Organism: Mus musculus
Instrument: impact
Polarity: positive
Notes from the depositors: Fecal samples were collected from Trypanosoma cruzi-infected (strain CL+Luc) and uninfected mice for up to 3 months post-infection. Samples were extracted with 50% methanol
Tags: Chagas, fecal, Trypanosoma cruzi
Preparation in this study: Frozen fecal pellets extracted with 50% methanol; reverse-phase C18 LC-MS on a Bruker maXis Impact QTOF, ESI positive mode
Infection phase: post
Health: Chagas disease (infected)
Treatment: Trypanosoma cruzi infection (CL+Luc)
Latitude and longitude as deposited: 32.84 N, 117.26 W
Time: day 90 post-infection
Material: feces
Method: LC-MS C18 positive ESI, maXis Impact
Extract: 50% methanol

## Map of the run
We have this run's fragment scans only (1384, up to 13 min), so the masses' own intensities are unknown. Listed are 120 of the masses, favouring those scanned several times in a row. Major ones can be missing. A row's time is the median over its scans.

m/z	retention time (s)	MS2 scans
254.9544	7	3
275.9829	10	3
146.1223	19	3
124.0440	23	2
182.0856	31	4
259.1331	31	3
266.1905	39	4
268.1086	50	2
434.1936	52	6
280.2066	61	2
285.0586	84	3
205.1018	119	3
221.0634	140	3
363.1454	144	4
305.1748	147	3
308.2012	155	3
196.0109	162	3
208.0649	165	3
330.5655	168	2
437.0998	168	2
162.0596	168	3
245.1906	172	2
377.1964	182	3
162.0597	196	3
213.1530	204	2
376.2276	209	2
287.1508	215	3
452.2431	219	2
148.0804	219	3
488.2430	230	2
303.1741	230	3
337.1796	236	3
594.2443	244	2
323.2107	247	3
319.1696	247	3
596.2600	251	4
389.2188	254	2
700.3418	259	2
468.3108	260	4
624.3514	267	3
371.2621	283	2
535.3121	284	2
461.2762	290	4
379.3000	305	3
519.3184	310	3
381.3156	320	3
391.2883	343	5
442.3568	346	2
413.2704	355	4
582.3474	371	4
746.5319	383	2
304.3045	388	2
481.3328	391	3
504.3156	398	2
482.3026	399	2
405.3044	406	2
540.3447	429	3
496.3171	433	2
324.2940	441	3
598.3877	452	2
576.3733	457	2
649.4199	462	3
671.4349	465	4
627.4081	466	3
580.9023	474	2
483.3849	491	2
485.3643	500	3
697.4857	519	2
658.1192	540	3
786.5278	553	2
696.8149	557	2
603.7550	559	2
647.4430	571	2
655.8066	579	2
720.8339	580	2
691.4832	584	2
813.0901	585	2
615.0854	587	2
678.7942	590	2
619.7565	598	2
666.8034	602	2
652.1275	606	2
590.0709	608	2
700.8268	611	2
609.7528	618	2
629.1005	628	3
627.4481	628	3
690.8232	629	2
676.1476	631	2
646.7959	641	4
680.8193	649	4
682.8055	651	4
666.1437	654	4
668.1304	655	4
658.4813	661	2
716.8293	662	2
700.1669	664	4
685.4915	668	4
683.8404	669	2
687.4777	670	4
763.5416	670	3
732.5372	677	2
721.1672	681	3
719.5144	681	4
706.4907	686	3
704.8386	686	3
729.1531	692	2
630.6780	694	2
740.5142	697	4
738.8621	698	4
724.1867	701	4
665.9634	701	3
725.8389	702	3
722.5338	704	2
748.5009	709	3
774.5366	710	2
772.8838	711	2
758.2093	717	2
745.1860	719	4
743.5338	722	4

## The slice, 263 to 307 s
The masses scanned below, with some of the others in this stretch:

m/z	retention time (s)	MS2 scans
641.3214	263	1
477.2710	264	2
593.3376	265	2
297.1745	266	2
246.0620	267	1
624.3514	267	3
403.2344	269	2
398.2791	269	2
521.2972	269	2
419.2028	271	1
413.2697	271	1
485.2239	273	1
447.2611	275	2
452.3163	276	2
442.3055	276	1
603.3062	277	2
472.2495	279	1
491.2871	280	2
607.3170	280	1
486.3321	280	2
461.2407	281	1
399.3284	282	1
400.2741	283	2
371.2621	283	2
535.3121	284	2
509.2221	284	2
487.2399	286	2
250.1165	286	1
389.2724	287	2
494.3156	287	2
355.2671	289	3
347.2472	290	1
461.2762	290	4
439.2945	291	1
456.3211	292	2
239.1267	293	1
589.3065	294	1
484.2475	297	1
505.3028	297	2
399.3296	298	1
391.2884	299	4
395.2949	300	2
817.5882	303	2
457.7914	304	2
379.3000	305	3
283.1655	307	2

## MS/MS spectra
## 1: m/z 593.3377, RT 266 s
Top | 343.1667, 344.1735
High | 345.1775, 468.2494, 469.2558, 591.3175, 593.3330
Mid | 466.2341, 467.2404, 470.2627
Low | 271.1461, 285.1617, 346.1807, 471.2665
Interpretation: C33H45N4O6+; most likely C33H44N4O6 as [M+H]+. No structure assigned.
Possible structures for C33H44N4O6 [M+H]+ (probability):
  CCC1=C(C)C(=O)NC1CC1=NC(=Cc2[nH]c(CC3NC(=O)C(CC)C3C)c(C)c2CCC(=O)O)C(CCC(=O)O)=C1C (in silico), p=0.12
  CCC=C(C)C(Cc1[nH]c(C=C2N=C(CC3NC(=O)C(C)=C3CC)C(C)=C2CCC(=O)O)c(CCC(=O)O)c1C)NC=O, p=0.04
  other, p=0.84
Peak formulas, by exact mass:
  343.1667 = C19H23N2O4+
  466.2341 = C26H32N3O5+
  468.2494 = C26H34N3O5+
  469.2558 = C30H33N2O3+
  593.3330 = C33H45N4O6+ (precursor)

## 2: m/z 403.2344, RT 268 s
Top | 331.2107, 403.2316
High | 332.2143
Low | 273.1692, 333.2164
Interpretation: C18H36NaO8+; most likely C18H36O8 as [M+Na]+. No structure assigned.

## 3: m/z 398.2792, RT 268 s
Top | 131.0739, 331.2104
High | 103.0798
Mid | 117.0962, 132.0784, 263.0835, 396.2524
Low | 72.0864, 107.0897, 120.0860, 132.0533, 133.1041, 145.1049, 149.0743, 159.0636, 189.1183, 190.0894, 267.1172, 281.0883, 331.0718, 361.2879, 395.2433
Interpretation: Elutes with scan 2, and together they fit one molecule, C18H36O8, as [M+Na]+ there and [M+NH4]+ here. That would make the ion C18H40NO8+.
Peak formulas, by exact mass:
  331.2104 = C17H31O6+

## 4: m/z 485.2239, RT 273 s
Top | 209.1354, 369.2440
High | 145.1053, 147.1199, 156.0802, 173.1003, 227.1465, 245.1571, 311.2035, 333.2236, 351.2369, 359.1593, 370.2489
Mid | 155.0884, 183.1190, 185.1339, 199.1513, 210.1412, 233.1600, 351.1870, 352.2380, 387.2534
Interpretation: C24H37O8S+; most likely C24H36O8S as [M+H]+. No structure assigned. Likely class: Steroids and steroid derivatives.
Peak formulas, by exact mass:
  145.1053 = C8H17S+
  147.1199 = C8H19S+
  155.0884 = C9H15S+
  173.1003 = C9H17OS+
  183.1190 = C14H15+
  185.1339 = C14H17+
  199.1513 = C12H23S+
  233.1600 = C12H25O2S+
  333.2236 = C21H33OS+
  351.1870 = C16H31O6S+
  387.2534 = C24H35O4+ loss of H2O4S

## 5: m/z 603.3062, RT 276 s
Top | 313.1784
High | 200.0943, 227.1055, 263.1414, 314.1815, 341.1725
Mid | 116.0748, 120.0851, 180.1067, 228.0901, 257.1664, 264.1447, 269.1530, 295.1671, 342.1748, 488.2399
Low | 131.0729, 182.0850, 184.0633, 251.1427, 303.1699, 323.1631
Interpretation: Best ion formula, uncertain: C30H43N4O9+.
Peak formulas, by exact mass:
  200.0943 = C9H14NO4+
  227.1055 = C10H15N2O4+
  257.1664 = C16H21N2O+
  263.1414 = C14H19N2O3+
  295.1671 = C15H23N2O4+
  313.1784 = C15H25N2O5+
  341.1725 = C16H25N2O6+
  488.2399 = C25H34N3O7+

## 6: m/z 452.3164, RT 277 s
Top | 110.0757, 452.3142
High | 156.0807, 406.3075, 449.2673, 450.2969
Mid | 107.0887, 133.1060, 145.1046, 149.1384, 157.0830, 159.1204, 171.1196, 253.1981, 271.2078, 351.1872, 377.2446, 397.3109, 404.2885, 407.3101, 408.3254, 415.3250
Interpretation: Best ion formula, uncertain: C24H42N3O5+. A better scan would help confirm this.

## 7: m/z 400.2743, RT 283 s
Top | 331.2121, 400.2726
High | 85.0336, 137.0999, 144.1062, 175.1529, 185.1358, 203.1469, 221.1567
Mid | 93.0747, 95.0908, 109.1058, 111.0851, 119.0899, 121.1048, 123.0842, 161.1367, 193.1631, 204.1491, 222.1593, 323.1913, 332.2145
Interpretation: The ion is C21H38NO6+.

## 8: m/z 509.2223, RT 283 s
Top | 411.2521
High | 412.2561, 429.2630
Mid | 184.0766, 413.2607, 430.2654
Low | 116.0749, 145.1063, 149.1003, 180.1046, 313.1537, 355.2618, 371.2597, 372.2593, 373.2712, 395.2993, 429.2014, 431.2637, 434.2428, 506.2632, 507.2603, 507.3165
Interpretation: C24H38NaO8S+; most likely C24H38O8S as [M+Na]+. No structure assigned. A better scan would help confirm this.
Peak formulas, by exact mass:
  411.2521 = C24H36NaO4+ loss of H2O4S
  429.2630 = C24H38NaO5+ loss of SO3

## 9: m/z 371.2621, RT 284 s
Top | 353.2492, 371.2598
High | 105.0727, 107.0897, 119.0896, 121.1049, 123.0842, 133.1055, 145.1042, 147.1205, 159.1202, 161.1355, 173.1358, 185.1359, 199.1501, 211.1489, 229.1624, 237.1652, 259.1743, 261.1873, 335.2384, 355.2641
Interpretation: The ion is C24H35O3+. A better scan would help confirm this. Some main peaks are unassigned, so the spectrum may be mixed.

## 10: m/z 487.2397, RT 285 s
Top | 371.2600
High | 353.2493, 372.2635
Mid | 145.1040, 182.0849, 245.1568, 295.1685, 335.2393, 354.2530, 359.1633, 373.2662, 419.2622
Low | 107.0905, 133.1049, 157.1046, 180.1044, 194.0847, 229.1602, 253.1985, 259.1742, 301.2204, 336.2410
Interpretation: Appears at about the same time as scan 8, and together they fit one molecule, C24H38O8S, as [M+Na]+ there and [M+H]+ here. That would make the ion C24H39O8S+.

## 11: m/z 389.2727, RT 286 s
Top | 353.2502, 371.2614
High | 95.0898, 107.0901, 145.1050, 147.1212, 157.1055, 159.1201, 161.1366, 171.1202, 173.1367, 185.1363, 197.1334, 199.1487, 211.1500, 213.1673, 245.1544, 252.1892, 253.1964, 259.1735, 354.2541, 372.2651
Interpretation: The ion is C24H37O4+. A better scan would help confirm this. Some main peaks are unassigned, so the spectrum may be mixed.

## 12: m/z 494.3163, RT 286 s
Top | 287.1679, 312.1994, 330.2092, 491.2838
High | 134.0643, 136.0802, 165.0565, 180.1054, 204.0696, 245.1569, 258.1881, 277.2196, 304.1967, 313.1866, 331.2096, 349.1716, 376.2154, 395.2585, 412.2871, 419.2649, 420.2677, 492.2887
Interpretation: Best ion formula, uncertain: C27H44NO7+. The call may need more than this one scan.

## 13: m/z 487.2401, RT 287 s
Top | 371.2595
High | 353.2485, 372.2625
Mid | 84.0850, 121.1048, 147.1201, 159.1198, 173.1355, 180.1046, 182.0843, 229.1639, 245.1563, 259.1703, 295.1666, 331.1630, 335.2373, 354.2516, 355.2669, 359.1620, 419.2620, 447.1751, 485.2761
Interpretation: Elutes with scan 8, and the two masses fit one molecule, C24H38O8S, as [M+Na]+ there and [M+H]+ here. The ion is then C24H39O8S+.

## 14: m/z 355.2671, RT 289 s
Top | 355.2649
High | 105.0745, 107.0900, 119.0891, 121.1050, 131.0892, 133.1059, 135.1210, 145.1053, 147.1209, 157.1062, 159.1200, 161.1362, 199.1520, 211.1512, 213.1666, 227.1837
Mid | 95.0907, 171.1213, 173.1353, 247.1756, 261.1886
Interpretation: The ion is C24H35O2+. A better scan would help confirm this. Some main peaks are unassigned, so the spectrum may be mixed.

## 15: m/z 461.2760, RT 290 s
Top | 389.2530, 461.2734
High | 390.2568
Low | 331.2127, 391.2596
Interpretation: C21H42NaO9+; most likely C21H42O9 as [M+Na]+. No structure assigned.
Possible structures for C21H42O9 [M+Na]+ (probability):
  CC(O)COC(C)COC(C)COC(C)COC(C)COC(C)COCCC(=O)O, p=0.24
  CC(O)COC(C)COC(C)COC(C)COC(C)COC(C)COC(C)C(=O)O (in silico), p=0.11
  other, p=0.65

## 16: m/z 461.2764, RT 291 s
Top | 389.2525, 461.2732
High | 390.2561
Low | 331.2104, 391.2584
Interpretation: C21H42NaO9+; most likely C21H42O9 as [M+Na]+. No structure assigned.
Possible structures for C21H42O9 [M+Na]+ (probability):
  CC(O)COC(C)COC(C)COC(C)COC(C)COC(C)COCCC(=O)O, p=0.24
  CC(O)COC(C)COC(C)COC(C)COC(C)COC(C)COC(C)C(=O)O (in silico), p=0.11
  other, p=0.65

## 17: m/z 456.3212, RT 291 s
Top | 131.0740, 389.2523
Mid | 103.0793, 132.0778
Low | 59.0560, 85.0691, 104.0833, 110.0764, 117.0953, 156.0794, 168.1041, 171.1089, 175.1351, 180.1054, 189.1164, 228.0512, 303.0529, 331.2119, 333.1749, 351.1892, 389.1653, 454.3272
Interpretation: Elutes with scan 15, and the two masses fit one molecule, C21H42O9, as [M+Na]+ there and [M+NH4]+ here. So this ion is probably C21H46NO9+.

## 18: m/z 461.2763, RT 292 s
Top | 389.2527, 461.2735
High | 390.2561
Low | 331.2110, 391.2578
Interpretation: C21H42NaO9+; most likely C21H42O9 as [M+Na]+. No structure assigned.
Possible structures for C21H42O9 [M+Na]+ (probability):
  CC(O)COC(C)COC(C)COC(C)COC(C)COC(C)COCCC(=O)O, p=0.24
  CC(O)COC(C)COC(C)COC(C)COC(C)COC(C)COC(C)C(=O)O (in silico), p=0.11
  other, p=0.65

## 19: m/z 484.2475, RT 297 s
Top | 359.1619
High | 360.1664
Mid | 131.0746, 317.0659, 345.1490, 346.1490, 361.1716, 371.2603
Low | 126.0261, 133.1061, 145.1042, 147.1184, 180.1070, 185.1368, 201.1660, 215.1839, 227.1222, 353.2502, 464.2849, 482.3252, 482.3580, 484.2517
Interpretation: Best ion formula, uncertain: C26H34N3O6+. The call may need more than this one scan.
Peak formulas, by exact mass:
  359.1619 = C19H23N2O5+
  484.2517 = C26H34N3O6+ (precursor)

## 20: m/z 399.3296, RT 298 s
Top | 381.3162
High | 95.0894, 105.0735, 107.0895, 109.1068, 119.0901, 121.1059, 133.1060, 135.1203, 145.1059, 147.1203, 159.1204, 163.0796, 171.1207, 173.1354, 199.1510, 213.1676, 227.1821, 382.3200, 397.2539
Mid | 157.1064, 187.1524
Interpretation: The ion is C27H43O2+. A better scan would help confirm this. Some main peaks are unassigned, so the spectrum may be mixed.

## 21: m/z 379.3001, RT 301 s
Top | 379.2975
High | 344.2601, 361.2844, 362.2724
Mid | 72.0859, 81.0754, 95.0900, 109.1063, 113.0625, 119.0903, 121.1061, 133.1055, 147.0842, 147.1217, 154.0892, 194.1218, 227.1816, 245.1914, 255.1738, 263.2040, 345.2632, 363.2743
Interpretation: Best ion formula, uncertain: C22H39N2O3+. A better scan would help confirm this.

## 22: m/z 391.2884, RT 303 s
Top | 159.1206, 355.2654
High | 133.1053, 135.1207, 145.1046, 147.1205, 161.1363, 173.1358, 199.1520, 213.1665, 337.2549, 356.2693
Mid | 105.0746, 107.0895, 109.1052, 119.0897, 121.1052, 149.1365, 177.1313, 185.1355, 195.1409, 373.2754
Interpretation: Best ion formula, uncertain: C24H39O4+. A better scan would help confirm this. Some main peaks are unassigned, so the spectrum may be mixed.

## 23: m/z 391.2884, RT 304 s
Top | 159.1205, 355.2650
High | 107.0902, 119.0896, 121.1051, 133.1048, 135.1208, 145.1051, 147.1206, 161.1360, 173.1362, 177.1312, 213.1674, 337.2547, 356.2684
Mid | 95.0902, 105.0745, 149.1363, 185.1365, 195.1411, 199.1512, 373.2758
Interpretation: The ion is C24H39O4+. A better scan would help confirm this. Some main peaks are unassigned, so the spectrum may be mixed.

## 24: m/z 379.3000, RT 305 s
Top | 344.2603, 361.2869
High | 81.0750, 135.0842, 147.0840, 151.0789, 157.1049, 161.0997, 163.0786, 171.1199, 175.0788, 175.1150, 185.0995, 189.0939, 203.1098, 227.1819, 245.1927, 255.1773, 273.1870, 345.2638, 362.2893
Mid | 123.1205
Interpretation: Best ion formula, uncertain: C22H39N2O3+. A better scan would help confirm this. Some main peaks are unassigned, so the spectrum may be mixed.

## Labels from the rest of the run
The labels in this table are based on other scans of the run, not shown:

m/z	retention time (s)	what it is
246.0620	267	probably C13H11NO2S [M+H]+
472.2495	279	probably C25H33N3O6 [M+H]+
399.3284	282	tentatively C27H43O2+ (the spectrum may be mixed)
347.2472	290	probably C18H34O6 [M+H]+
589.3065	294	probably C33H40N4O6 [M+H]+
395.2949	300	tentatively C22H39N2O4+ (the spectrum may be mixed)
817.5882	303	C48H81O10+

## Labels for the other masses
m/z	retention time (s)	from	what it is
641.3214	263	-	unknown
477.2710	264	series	probably a PEG-type polymer or detergent, in a series with steps of C2H4O
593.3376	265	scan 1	probably C33H44N4O6 [M+H]+
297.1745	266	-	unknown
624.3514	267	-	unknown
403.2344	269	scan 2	probably C18H36O8 [M+Na]+
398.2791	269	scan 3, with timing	probably [M+NH4]+ of the molecule that gives 403.2344 (C18H36O8)
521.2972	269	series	probably a PEG-type polymer or detergent, in a series with steps of C2H4O
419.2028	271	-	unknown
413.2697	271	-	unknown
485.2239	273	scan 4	probably C24H36O8S [M+H]+
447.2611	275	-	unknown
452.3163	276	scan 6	tentatively C24H42N3O5+
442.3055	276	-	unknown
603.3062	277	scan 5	tentatively C30H43N4O9+
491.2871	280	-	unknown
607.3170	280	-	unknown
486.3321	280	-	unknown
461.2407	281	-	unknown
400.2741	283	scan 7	probably C21H38NO6+
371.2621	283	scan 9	probably C24H35O3+ (the spectrum may be mixed)
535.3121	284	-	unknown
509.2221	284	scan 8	probably C24H38O8S [M+Na]+
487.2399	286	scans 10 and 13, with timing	probably [M+H]+ of the molecule that gives 509.2221 (C24H38O8S)
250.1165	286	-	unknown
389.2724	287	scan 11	probably C24H37O4+ (the spectrum may be mixed)
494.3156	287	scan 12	tentatively C27H44NO7+
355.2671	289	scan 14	probably C24H35O2+ (the spectrum may be mixed)
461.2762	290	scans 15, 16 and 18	probably C21H42O9 [M+Na]+
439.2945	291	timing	probably [M+H]+ of the molecule that gives 461.2762 (C21H42O9)
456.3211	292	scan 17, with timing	probably [M+NH4]+ of the molecule that gives 461.2762 (C21H42O9)
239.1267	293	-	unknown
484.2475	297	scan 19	tentatively C26H34N3O6+
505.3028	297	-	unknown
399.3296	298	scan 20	probably C27H43O2+ (the spectrum may be mixed)
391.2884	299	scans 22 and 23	tentatively C24H39O4+ (the spectrum may be mixed)
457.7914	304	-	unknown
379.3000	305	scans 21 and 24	tentatively C22H39N2O3+
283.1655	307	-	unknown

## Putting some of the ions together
- At 269 s, 2 masses probably come from one molecule, C18H36O8: 403.2344 [M+Na]+ and 398.2791 [M+NH4]+.
- At 284 s, 2 masses probably come from one molecule, C24H38O8S: 509.2221 [M+Na]+ and 487.2399 [M+H]+.
- At 290 s, 3 masses probably come from one molecule, C21H42O9: 461.2762 [M+Na]+, 439.2945 [M+H]+ and 456.3211 [M+NH4]+.